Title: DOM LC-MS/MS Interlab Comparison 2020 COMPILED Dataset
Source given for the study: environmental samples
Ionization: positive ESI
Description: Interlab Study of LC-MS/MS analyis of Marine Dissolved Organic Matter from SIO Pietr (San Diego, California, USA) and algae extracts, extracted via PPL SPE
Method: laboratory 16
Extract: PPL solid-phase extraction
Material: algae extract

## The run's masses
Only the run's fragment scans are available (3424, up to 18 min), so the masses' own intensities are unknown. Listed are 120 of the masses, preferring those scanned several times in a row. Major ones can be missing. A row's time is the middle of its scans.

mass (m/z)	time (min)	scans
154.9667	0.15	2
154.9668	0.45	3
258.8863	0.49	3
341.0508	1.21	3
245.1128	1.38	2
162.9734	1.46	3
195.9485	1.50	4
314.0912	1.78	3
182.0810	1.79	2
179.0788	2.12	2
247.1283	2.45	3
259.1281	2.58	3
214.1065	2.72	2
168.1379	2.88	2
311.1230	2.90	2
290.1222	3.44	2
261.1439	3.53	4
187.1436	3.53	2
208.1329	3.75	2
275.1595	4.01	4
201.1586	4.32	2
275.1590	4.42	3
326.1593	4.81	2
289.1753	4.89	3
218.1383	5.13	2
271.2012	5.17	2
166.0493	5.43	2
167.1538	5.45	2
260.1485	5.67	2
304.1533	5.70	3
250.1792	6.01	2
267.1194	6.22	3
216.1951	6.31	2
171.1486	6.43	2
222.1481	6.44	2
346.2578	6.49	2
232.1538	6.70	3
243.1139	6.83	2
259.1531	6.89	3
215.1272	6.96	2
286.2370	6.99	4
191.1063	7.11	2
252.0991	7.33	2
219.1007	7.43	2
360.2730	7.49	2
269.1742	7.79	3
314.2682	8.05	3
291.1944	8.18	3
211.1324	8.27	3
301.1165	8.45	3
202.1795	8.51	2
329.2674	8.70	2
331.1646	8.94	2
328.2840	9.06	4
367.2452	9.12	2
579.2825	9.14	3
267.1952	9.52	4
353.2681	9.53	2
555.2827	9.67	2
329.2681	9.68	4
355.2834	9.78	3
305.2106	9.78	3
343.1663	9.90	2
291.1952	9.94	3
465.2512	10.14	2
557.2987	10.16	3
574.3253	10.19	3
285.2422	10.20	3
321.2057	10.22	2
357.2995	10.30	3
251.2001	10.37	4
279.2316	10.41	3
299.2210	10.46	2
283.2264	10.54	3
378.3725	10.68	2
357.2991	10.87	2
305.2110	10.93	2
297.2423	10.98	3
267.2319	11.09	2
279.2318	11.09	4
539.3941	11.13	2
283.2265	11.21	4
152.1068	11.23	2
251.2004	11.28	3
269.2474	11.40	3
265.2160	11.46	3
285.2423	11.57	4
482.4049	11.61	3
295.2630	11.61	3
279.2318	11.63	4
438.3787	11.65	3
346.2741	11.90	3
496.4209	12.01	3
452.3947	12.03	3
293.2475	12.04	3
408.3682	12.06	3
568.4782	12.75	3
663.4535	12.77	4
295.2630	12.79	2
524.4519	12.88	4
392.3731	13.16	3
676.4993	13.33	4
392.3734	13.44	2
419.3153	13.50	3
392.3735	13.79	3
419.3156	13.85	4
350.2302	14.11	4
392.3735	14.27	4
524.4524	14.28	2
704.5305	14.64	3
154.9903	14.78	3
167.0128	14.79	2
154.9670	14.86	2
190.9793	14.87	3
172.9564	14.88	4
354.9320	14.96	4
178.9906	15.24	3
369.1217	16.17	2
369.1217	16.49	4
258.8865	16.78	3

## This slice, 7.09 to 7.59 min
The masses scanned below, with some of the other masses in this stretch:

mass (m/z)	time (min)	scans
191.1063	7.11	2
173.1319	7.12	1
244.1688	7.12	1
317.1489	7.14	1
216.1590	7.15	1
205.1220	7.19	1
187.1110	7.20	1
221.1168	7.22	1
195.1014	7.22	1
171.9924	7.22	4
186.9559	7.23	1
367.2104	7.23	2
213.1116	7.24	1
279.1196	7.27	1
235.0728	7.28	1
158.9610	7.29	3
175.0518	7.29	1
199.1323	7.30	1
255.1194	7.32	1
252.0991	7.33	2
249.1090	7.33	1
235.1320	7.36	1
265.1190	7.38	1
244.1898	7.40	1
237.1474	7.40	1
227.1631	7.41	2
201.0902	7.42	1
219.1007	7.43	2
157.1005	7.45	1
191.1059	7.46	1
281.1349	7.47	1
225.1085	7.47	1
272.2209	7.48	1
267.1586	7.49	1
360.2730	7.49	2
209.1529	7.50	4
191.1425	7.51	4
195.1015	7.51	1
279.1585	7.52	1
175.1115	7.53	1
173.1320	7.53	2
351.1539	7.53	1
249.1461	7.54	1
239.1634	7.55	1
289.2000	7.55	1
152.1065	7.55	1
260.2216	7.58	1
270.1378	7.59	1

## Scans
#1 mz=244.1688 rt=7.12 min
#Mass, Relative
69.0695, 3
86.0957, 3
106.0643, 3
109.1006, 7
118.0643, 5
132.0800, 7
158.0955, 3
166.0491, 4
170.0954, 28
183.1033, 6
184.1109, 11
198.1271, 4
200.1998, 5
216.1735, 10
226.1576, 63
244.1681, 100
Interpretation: Ion C16H22NO+, likely [M+H]+ of C16H21NO; structure open. Estimated probability 0.76.
Candidates for C16H21NO [M+H]+, with the chance of each:
  3-anilino-1,7,7-trimethylbicyclo[2.2.1]heptan-2-one, CC12CCC(C(Nc3ccccc3)C1=O)C2(C)C: 0.08
  CC12CCC(C(c3ccccc3N)C1=O)C2(C)C (in silico): 0.03
  none of these: 0.89
Peaks:
  244.1681: C16H22NO+ (precursor)
  226.1576: C16H20N+ loss of H2O
  216.1735: C15H22N+ loss of CO
  198.1271: C14H16N+ loss of C2H6O
  184.1109: C13H14N+ loss of C3H8O
  183.1033: C13H13N+•
  170.0954: C12H12N+ loss of C4H10O
  158.0955: C11H12N+ loss of C5H10O
  132.0800: C9H10N+
  118.0643: C8H8N+
  109.1006: C8H13+
  106.0643: C7H8N+
  86.0957: C5H12N+
  69.0695: C5H9+

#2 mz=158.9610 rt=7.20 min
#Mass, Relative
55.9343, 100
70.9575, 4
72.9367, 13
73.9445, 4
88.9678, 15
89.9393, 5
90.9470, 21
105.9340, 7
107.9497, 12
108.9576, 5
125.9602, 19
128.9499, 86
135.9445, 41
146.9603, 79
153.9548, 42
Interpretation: Reads as inorganic or metal-containing ion. Estimated probability 0.80.

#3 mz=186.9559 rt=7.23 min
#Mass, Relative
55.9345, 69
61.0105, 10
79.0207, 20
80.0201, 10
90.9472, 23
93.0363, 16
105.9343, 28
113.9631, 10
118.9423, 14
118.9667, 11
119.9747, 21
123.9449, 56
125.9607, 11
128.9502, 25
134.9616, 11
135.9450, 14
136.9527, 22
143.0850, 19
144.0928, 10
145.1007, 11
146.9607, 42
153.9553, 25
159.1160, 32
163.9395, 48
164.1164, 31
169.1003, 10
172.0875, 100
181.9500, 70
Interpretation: Reads as inorganic or metal-containing ion. Estimated probability 0.80.

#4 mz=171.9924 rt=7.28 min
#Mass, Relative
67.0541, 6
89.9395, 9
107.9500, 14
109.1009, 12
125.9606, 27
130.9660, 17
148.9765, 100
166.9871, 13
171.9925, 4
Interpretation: Reads as inorganic or metal-containing ion. Estimated probability 0.80.

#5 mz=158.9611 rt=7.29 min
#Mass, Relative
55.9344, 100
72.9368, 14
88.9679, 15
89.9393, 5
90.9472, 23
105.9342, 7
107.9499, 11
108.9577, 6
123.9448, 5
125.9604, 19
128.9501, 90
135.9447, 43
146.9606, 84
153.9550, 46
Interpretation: Reads as inorganic or metal-containing ion. Estimated probability 0.80.

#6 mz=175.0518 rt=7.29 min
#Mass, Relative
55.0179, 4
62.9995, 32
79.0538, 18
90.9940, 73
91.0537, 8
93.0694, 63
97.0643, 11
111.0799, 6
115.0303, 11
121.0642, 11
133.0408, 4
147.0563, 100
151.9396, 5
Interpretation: The ion is C8H12ClO2+. Estimated probability 0.99.
Peaks:
  147.0563: C7H12ClO+ loss of CO
  133.0408: C6H10ClO+ loss of C2H2O
  121.0642: C8H9O+
  115.0303: C6H8Cl+ loss of C2H4O2
  111.0799: C7H11O+ loss of CHClO
  97.0643: C6H9O+ loss of C2H3ClO
  93.0694: C7H9+ loss of CH3ClO2
  91.0537: C7H7+
  90.9940: C3H4ClO+ loss of C5H8O
  79.0538: C6H7+ loss of C2H5ClO2
  62.9995: C2H4Cl+
  55.0179: C3H3O+

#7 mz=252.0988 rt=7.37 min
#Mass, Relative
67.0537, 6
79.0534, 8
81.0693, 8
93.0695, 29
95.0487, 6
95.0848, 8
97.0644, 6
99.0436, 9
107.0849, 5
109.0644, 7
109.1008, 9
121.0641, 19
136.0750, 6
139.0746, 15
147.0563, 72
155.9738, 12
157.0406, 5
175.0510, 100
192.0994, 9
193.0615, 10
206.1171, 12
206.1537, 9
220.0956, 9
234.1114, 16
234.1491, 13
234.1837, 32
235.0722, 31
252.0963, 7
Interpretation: Ion C10H19ClNO4+, likely [M+NH4]+ of C10H15ClO4; structure open. Estimated probability 0.90.
Peaks:
  252.0963: C10H19ClNO4+ (precursor)
  235.0722: C10H16ClO4+ loss of NH3
  193.0615: C8H14ClO3+ loss of C2H5NO
  175.0510: C8H12ClO2+ loss of C2H7NO2
  157.0406: C8H10ClO+
  147.0563: C7H12ClO+
  139.0746: C8H11O2+
  121.0641: C8H9O+
  109.1008: C8H13+
  109.0644: C7H9O+
  107.0849: C8H11+
  99.0436: C5H7O2+
  97.0644: C6H9O+
  95.0848: C7H11+
  95.0487: C6H7O+
  93.0695: C7H9+
  81.0693: C6H9+
  79.0534: C6H7+
  67.0537: C5H7+

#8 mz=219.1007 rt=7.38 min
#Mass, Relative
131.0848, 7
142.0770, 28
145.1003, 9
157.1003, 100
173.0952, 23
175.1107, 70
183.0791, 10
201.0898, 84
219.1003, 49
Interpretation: Ion C13H15O3+, likely [M+H]+ of C13H14O3; structure open. Estimated probability 0.71.
Peaks:
  219.1003: C13H15O3+ (precursor)
  201.0898: C13H13O2+ loss of H2O
  183.0791: C13H11O+ loss of 2 H2O
  175.1107: C12H15O+ loss of CO2
  173.0952: C12H13O+ loss of CH2O2
  157.1003: C12H13+ loss of CH2O3
  145.1003: C11H13+ loss of C2H2O3
  142.0770: C11H10+•
  131.0848: C10H11+ loss of C3H4O3

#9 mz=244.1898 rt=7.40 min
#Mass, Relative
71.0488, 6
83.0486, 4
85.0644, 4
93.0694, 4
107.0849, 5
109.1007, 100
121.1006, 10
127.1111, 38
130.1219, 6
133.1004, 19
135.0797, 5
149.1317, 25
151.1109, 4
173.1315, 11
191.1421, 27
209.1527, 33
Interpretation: Ion C13H26NO3+, likely [M+NH4]+ of C13H22O3; structure open. Estimated probability 0.97.
Peaks:
  209.1527: C13H21O2+ loss of H2O + NH3
  191.1421: C13H19O+ loss of 2 H2O + NH3
  173.1315: C13H17+
  151.1109: C10H15O+
  149.1317: C11H17+
  133.1004: C10H13+
  127.1111: C8H15O+
  121.1006: C9H13+
  109.1007: C8H13+
  107.0849: C8H11+
  93.0694: C7H9+
  85.0644: C5H9O+
  83.0486: C5H7O+
  71.0488: C4H7O+

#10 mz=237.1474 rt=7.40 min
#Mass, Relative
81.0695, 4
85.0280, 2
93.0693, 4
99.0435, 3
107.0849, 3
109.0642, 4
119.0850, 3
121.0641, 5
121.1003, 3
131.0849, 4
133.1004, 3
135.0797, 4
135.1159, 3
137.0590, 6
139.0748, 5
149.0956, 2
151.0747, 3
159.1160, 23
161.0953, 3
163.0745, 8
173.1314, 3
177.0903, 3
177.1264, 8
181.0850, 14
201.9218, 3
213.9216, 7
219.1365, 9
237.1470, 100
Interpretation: The ion is C14H21O3+. Estimated probability 1.00.
Peaks:
  237.1470: C14H21O3+ (precursor)
  219.1365: C14H19O2+ loss of H2O
  181.0850: C10H13O3+ loss of C4H8
  177.1264: C12H17O+ loss of C2H4O2
  177.0903: C11H13O2+ loss of C3H8O
  173.1314: C13H17+ loss of CH2O2 + H2O
  163.0745: C10H11O2+ loss of C4H10O
  161.0953: C11H13O+ loss of C3H8O2
  159.1160: C12H15+ loss of C2H6O3
  151.0747: C9H11O2+ loss of C5H10O
  149.0956: C10H13O+ loss of C4H8O2
  139.0748: C8H11O2+ loss of C6H10O
  137.0590: C8H9O2+
  135.1159: C10H15+
  135.0797: C9H11O+
  133.1004: C10H13+
  131.0849: C10H11+
  121.1003: C9H13+
  121.0641: C8H9O+
  119.0850: C9H11+
  109.0642: C7H9O+
  107.0849: C8H11+
  99.0435: C5H7O2+
  93.0693: C7H9+
  85.0280: C4H5O2+
  81.0695: C6H9+

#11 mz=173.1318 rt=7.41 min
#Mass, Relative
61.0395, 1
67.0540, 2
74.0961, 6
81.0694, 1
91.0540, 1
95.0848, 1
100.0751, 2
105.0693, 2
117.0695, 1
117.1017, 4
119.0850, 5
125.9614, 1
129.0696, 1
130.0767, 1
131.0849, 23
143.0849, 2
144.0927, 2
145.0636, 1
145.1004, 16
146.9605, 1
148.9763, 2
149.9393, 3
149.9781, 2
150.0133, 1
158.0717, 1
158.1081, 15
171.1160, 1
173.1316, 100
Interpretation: The ion is C13H17+. Estimated probability 1.00.
Peaks:
  173.1316: C13H17+ (precursor)
  158.1081: C12H14+•
  145.1004: C11H13+ loss of C2H4
  144.0927: C11H12+•
  143.0849: C11H11+ loss of C2H6
  131.0849: C10H11+ loss of C3H6
  129.0696: C10H9+ loss of C3H8
  119.0850: C9H11+ loss of C4H6
  117.0695: C9H9+ loss of C4H8
  105.0693: C8H9+ loss of C5H8
  95.0848: C7H11+ loss of C6H6
  91.0540: C7H7+ loss of C6H10
  81.0694: C6H9+ loss of C7H8
  67.0540: C5H7+

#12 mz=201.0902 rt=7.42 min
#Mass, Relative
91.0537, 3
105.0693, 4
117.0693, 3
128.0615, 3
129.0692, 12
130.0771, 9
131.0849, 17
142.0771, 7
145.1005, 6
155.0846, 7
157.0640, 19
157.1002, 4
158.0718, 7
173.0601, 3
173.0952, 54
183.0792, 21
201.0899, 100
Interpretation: Elutes with scan 8, and the two masses fit one molecule, C13H14O3, as [M+H]+ there and [M+H-H2O]+ here. The ion is then C13H13O2+.
Peaks:
  201.0899: C13H13O2+ (precursor)
  183.0792: C13H11O+ loss of H2O
  173.0952: C12H13O+ loss of CO
  173.0601: C11H9O2+ loss of C2H4
  158.0718: C11H10O+•
  157.1002: C12H13+ loss of CO2
  157.0640: C11H9O+ loss of C2H4O
  155.0846: C12H11+ loss of CH2O2
  145.1005: C11H13+ loss of C2O2
  142.0771: C11H10+•
  131.0849: C10H11+ loss of C3H2O2
  130.0771: C10H10+•
  129.0692: C10H9+ loss of C3H4O2
  117.0693: C9H9+ loss of C4H4O2
  105.0693: C8H9+ loss of C5H4O2
  91.0537: C7H7+

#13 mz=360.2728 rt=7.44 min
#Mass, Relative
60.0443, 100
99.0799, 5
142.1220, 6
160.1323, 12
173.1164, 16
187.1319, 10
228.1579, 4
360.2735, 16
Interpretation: Ion C19H38NO5+, likely [M+H]+ of C19H37NO5; structure open. Estimated probability 0.86.
Peaks:
  360.2735: C19H38NO5+ (precursor)
  228.1579: C12H22NO3+
  187.1319: C10H19O3+
  173.1164: C9H17O3+
  160.1323: C8H18NO2+
  142.1220: C8H16NO+
  99.0799: C6H11O+
  60.0443: C2H6NO+

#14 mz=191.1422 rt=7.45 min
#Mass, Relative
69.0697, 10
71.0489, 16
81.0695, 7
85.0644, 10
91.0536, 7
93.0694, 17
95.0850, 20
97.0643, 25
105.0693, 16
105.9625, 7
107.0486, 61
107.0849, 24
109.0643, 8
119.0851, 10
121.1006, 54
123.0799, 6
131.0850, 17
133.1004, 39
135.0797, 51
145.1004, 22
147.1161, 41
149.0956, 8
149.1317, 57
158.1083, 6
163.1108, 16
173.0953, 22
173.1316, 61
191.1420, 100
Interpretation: The ion is C13H19O+. Estimated probability 1.00.
Peaks:
  191.1420: C13H19O+ (precursor)
  173.1316: C13H17+ loss of H2O
  163.1108: C11H15O+ loss of C2H4
  149.1317: C11H17+ loss of C2H2O
  149.0956: C10H13O+ loss of C3H6
  147.1161: C11H15+ loss of C2H4O
  145.1004: C11H13+ loss of C2H6O
  135.0797: C9H11O+ loss of C4H8
  133.1004: C10H13+ loss of C3H6O
  131.0850: C10H11+ loss of C3H8O
  123.0799: C8H11O+ loss of C5H8
  121.1006: C9H13+ loss of C4H6O
  119.0851: C9H11+ loss of C4H8O
  109.0643: C7H9O+ loss of C6H10
  107.0849: C8H11+ loss of C5H8O
  107.0486: C7H7O+ loss of C6H12
  105.0693: C8H9+ loss of C5H10O
  97.0643: C6H9O+ loss of C7H10
  95.0850: C7H11+ loss of C6H8O
  93.0694: C7H9+ loss of C6H10O
  91.0536: C7H7+
  85.0644: C5H9O+
  81.0695: C6H9+
  71.0489: C4H7O+
  69.0697: C5H9+

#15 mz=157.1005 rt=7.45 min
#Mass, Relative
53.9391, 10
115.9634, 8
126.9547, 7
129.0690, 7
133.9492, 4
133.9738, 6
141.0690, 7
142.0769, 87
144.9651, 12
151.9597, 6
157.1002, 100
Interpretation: Best ion formula, uncertain: C12H13+. Estimated probability 0.57.
Peaks:
  157.1002: C12H13+ (precursor)
  142.0769: C11H10+•
  141.0690: C11H9+ loss of CH4
  129.0690: C10H9+ loss of C2H4

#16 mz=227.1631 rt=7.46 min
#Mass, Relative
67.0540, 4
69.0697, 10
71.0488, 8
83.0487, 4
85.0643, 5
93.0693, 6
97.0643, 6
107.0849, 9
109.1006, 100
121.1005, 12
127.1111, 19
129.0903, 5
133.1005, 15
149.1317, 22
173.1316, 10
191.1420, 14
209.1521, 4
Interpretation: Comes out with scan 9, and the two masses fit one molecule, C13H22O3, as [M+NH4]+ there and [M+H]+ here. That would make the ion C13H23O3+.
Peaks:
  209.1521: C13H21O2+ loss of H2O
  191.1420: C13H19O+ loss of 2 H2O
  173.1316: C13H17+ loss of 3 H2O
  149.1317: C11H17+ loss of C2H6O3
  133.1005: C10H13+
  129.0903: C7H13O2+ loss of C6H10O
  127.1111: C8H15O+
  121.1005: C9H13+
  109.1006: C8H13+
  107.0849: C8H11+
  97.0643: C6H9O+
  93.0693: C7H9+
  85.0643: C5H9O+
  83.0487: C5H7O+
  71.0488: C4H7O+
  69.0697: C5H9+
  67.0540: C5H7+

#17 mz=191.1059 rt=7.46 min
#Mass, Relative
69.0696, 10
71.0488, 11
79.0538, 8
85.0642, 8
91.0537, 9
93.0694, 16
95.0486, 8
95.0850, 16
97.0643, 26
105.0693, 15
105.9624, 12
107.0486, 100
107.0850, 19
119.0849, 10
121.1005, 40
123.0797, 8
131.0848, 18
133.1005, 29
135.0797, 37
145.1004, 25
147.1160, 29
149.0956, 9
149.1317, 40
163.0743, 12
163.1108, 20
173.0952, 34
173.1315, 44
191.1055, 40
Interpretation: The ion is C12H15O2+. Estimated probability 1.00.
Peaks:
  191.1055: C12H15O2+ (precursor)
  173.0952: C12H13O+ loss of H2O
  163.1108: C11H15O+ loss of CO
  163.0743: C10H11O2+ loss of C2H4
  149.0956: C10H13O+ loss of C2H2O
  147.1160: C11H15+ loss of CO2
  145.1004: C11H13+ loss of CH2O2
  135.0797: C9H11O+ loss of C3H4O
  133.1005: C10H13+ loss of C2H2O2
  131.0848: C10H11+ loss of C2H4O2
  123.0797: C8H11O+ loss of C4H4O
  121.1005: C9H13+ loss of C3H2O2
  119.0849: C9H11+ loss of C3H4O2
  107.0850: C8H11+ loss of C4H4O2
  107.0486: C7H7O+ loss of C5H8O
  105.0693: C8H9+ loss of C4H6O2
  97.0643: C6H9O+ loss of C6H6O
  95.0850: C7H11+ loss of C5H4O2
  95.0486: C6H7O+ loss of C6H8O
  93.0694: C7H9+ loss of C5H6O2
  91.0537: C7H7+
  85.0642: C5H9O+
  79.0538: C6H7+
  71.0488: C4H7O+
  69.0696: C5H9+

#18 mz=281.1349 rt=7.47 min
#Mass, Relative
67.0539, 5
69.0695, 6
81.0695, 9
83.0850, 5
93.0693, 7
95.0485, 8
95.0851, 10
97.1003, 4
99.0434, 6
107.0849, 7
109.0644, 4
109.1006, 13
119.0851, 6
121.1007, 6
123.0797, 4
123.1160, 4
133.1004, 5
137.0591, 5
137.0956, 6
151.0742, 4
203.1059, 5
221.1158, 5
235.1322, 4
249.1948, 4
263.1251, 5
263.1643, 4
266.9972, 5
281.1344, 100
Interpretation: The ion is C13H22NaO5+. This ion alone may not settle the call. Estimated probability 0.93.
Peaks:
  281.1344: C13H22NaO5+ (precursor)
  263.1251: C13H20NaO4+ loss of H2O
  221.1158: C13H17O3+
  203.1059: C13H15O2+
  151.0742: C9H11O2+
  137.0956: C9H13O+
  137.0591: C8H9O2+
  133.1004: C10H13+
  123.1160: C9H15+
  123.0797: C8H11O+
  121.1007: C9H13+
  119.0851: C9H11+
  109.1006: C8H13+
  109.0644: C7H9O+
  107.0849: C8H11+
  99.0434: C5H7O2+
  97.1003: C7H13+
  95.0851: C7H11+
  95.0485: C6H7O+
  93.0693: C7H9+
  83.0850: C6H11+
  81.0695: C6H9+
  69.0695: C5H9+
  67.0539: C5H7+

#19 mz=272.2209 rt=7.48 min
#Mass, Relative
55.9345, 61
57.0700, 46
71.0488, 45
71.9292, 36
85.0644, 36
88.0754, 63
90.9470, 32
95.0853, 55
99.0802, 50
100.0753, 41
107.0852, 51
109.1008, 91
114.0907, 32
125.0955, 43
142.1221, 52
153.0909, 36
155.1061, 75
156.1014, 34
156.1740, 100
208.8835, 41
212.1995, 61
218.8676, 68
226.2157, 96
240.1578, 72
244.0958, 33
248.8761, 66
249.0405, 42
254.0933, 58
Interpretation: Ion C15H30NO3+, likely [M+H]+ of C15H29NO3; structure open. Estimated probability 1.00.
Candidates for C15H29NO3 [M+H]+, with the chance of each:
  N-Dodecanoyl-N-methylglycine, CCCCCCCCCCCC(=O)N(C)CC(=O)O: 0.15
  2-(butanoylamino)undecanoic acid, CCCCCCCCCC(NC(=O)CCC)C(=O)O: 0.04
  none of these: 0.81
Peaks:
  226.2157: C14H28NO+ loss of CH2O2
  212.1995: C13H26NO+ loss of C2H4O2
  156.1740: C10H22N+
  156.1014: C8H14NO2+
  155.1061: C9H15O2+
  142.1221: C8H16NO+
  125.0955: C8H13O+
  114.0907: C6H12NO+
  109.1008: C8H13+
  107.0852: C8H11+
  100.0753: C5H10NO+
  99.0802: C6H11O+
  95.0853: C7H11+
  88.0754: C4H10NO+
  85.0644: C5H9O+
  71.0488: C4H7O+
  57.0700: C4H9+

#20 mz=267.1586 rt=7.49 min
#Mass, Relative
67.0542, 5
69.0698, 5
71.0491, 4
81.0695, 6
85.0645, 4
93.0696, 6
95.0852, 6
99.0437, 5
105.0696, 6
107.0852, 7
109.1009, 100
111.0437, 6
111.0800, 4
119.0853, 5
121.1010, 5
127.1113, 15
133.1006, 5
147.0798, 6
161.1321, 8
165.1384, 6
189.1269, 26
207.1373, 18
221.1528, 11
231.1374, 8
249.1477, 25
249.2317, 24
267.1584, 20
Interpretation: The ion is C15H23O4+. Estimated probability 1.00.
Peaks:
  267.1584: C15H23O4+ (precursor)
  249.1477: C15H21O3+ loss of H2O
  231.1374: C15H19O2+ loss of 2 H2O
  221.1528: C14H21O2+ loss of CH2O2
  207.1373: C13H19O2+ loss of C2H4O2
  189.1269: C13H17O+ loss of C2H6O3
  161.1321: C12H17+
  147.0798: C10H11O+
  133.1006: C10H13+
  127.1113: C8H15O+
  121.1010: C9H13+
  119.0853: C9H11+
  111.0800: C7H11O+
  111.0437: C6H7O2+
  109.1009: C8H13+
  107.0852: C8H11+
  105.0696: C8H9+
  99.0437: C5H7O2+
  95.0852: C7H11+
  93.0696: C7H9+
  85.0645: C5H9O+
  81.0695: C6H9+
  71.0491: C4H7O+
  69.0698: C5H9+
  67.0542: C5H7+

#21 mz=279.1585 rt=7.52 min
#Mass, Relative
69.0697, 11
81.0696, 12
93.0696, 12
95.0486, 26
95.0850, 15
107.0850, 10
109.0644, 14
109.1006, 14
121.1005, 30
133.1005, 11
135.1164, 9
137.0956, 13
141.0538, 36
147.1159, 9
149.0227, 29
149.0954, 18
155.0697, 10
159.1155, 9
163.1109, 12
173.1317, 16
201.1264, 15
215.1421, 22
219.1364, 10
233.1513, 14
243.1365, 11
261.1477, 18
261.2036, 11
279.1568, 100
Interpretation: Ion C16H23O4+, likely [M+H]+ of C16H22O4; structure open. Estimated probability 0.84.
Peaks:
  279.1568: C16H23O4+ (precursor)
  261.1477: C16H21O3+ loss of H2O
  243.1365: C16H19O2+ loss of 2 H2O
  233.1513: C15H21O2+ loss of CH2O2
  219.1364: C14H19O2+ loss of C2H4O2
  215.1421: C15H19O+ loss of CH2O2 + H2O
  201.1264: C14H17O+ loss of C2H6O3
  173.1317: C13H17+
  163.1109: C11H15O+
  159.1155: C12H15+
  155.0697: C8H11O3+
  149.0954: C10H13O+
  149.0227: C8H5O3+
  147.1159: C11H15+
  141.0538: C7H9O3+
  137.0956: C9H13O+
  135.1164: C10H15+
  133.1005: C10H13+
  121.1005: C9H13+
  109.1006: C8H13+
  109.0644: C7H9O+
  107.0850: C8H11+
  95.0850: C7H11+
  95.0486: C6H7O+
  93.0696: C7H9+
  81.0696: C6H9+
  69.0697: C5H9+

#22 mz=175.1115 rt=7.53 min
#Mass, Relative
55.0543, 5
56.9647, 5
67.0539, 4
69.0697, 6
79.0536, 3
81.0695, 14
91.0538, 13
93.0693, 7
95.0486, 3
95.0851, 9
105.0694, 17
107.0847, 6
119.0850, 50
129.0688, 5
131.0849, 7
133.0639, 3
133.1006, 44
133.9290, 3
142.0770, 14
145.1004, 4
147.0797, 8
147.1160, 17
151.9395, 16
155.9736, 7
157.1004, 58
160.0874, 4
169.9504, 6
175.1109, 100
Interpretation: The ion is C12H15O+. Estimated probability 1.00.
Peaks:
  175.1109: C12H15O+ (precursor)
  157.1004: C12H13+ loss of H2O
  147.1160: C11H15+ loss of CO
  147.0797: C10H11O+ loss of C2H4
  145.1004: C11H13+ loss of CH2O
  142.0770: C11H10+•
  133.1006: C10H13+ loss of C2H2O
  133.0639: C9H9O+ loss of C3H6
  131.0849: C10H11+ loss of C2H4O
  129.0688: C10H9+ loss of C2H6O
  119.0850: C9H11+ loss of C3H4O
  107.0847: C8H11+ loss of C4H4O
  105.0694: C8H9+ loss of C4H6O
  95.0851: C7H11+ loss of C5H4O
  95.0486: C6H7O+ loss of C6H8
  93.0693: C7H9+ loss of C5H6O
  91.0538: C7H7+ loss of C5H8O
  81.0695: C6H9+ loss of C6H6O
  79.0536: C6H7+ loss of C6H8O
  69.0697: C5H9+
  67.0539: C5H7+
  55.0543: C4H7+

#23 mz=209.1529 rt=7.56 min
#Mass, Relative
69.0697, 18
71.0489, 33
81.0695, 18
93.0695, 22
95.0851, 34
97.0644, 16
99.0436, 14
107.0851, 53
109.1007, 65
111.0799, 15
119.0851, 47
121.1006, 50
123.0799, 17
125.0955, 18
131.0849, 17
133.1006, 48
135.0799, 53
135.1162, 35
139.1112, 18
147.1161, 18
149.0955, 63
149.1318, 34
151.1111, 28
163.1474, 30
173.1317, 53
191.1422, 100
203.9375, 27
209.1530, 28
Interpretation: The ion is C13H21O2+. Estimated probability 1.00.
Peaks:
  209.1530: C13H21O2+ (precursor)
  191.1422: C13H19O+ loss of H2O
  173.1317: C13H17+ loss of 2 H2O
  163.1474: C12H19+ loss of CH2O2
  151.1111: C10H15O+ loss of C3H6O
  149.1318: C11H17+ loss of C2H4O2
  149.0955: C10H13O+ loss of C3H8O
  147.1161: C11H15+ loss of C2H6O2
  139.1112: C9H15O+ loss of C4H6O
  135.1162: C10H15+ loss of C3H6O2
  135.0799: C9H11O+ loss of C4H10O
  133.1006: C10H13+ loss of C3H8O2
  131.0849: C10H11+
  125.0955: C8H13O+ loss of C5H8O
  123.0799: C8H11O+ loss of C5H10O
  121.1006: C9H13+ loss of C4H8O2
  119.0851: C9H11+ loss of C4H10O2
  111.0799: C7H11O+ loss of C6H10O
  109.1007: C8H13+
  107.0851: C8H11+
  99.0436: C5H7O2+
  97.0644: C6H9O+
  95.0851: C7H11+
  93.0695: C7H9+
  81.0695: C6H9+
  71.0489: C4H7O+
  69.0697: C5H9+

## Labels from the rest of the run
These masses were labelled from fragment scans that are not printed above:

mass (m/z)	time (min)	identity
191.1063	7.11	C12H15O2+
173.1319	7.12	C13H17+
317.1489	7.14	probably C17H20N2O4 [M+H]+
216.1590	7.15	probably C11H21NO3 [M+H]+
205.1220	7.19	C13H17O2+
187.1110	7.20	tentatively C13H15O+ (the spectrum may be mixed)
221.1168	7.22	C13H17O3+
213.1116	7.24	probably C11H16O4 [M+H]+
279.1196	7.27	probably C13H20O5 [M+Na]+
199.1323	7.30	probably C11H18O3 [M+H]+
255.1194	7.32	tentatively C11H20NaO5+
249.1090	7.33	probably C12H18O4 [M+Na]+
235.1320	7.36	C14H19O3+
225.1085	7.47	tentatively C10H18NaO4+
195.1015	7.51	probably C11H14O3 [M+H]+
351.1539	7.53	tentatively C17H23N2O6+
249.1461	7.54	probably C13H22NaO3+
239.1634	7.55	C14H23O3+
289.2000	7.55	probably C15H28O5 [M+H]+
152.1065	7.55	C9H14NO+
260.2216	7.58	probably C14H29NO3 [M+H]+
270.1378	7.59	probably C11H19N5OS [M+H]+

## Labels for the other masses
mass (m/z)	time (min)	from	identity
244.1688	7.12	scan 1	probably C16H21NO [M+H]+
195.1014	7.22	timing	probably [M+H-H2O]+ of the molecule that gives 213.1116 (C11H16O4)
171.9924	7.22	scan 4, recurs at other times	probably an inorganic or metal-containing ion (perhaps background, or a peak's tail)
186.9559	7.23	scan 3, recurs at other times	probably an inorganic or metal-containing ion (perhaps background, or a peak's tail)
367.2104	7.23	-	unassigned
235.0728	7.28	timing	probably [M+H]+ of the molecule that gives 252.0991 (C10H15ClO4)
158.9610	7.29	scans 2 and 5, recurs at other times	probably an inorganic or metal-containing ion (perhaps background, or a peak's tail)
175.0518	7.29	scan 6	C8H12ClO2+
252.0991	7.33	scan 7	probably C10H15ClO4 [M+NH4]+
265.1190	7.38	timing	probably [M+K]+ of the molecule that gives 227.1631 (C13H22O3)
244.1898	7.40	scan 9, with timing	probably [M+NH4]+ of the molecule that gives 227.1631 (C13H22O3)
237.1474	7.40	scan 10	C14H21O3+
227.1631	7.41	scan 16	probably C13H22O3 [M+H]+
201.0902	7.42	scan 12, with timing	probably [M+H-H2O]+ of the molecule that gives 219.1007 (C13H14O3)
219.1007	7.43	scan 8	probably C13H14O3 [M+H]+
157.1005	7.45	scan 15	tentatively C12H13+
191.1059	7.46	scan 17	C12H15O2+
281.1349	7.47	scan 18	probably C13H22NaO5+
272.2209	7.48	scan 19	probably C15H29NO3 [M+H]+
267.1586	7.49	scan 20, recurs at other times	C15H23O4+ (perhaps background, or a peak's tail)
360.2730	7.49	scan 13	probably C19H37NO5 [M+H]+
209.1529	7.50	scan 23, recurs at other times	C13H21O2+ (perhaps background, or a peak's tail)
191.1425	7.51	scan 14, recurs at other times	C13H19O+ (perhaps background, or a peak's tail)
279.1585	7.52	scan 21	probably C16H22O4 [M+H]+
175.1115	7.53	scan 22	C12H15O+
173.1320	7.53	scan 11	C13H17+

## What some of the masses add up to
- At 7.24 min, 2 masses probably come from one molecule, C11H16O4: 213.1116 [M+H]+ and 195.1014 [M+H-H2O]+.
- At 7.33 min, 2 masses probably come from one molecule, C10H15ClO4: 252.0991 [M+NH4]+ and 235.0728 [M+H]+.
- At 7.41 min, 3 masses probably come from one molecule, C13H22O3: 227.1631 [M+H]+, 244.1898 [M+NH4]+ and 265.1190 [M+K]+.
- At 7.43 min, 2 masses probably come from one molecule, C13H14O3: 219.1007 [M+H]+ and 201.0902 [M+H-H2O]+.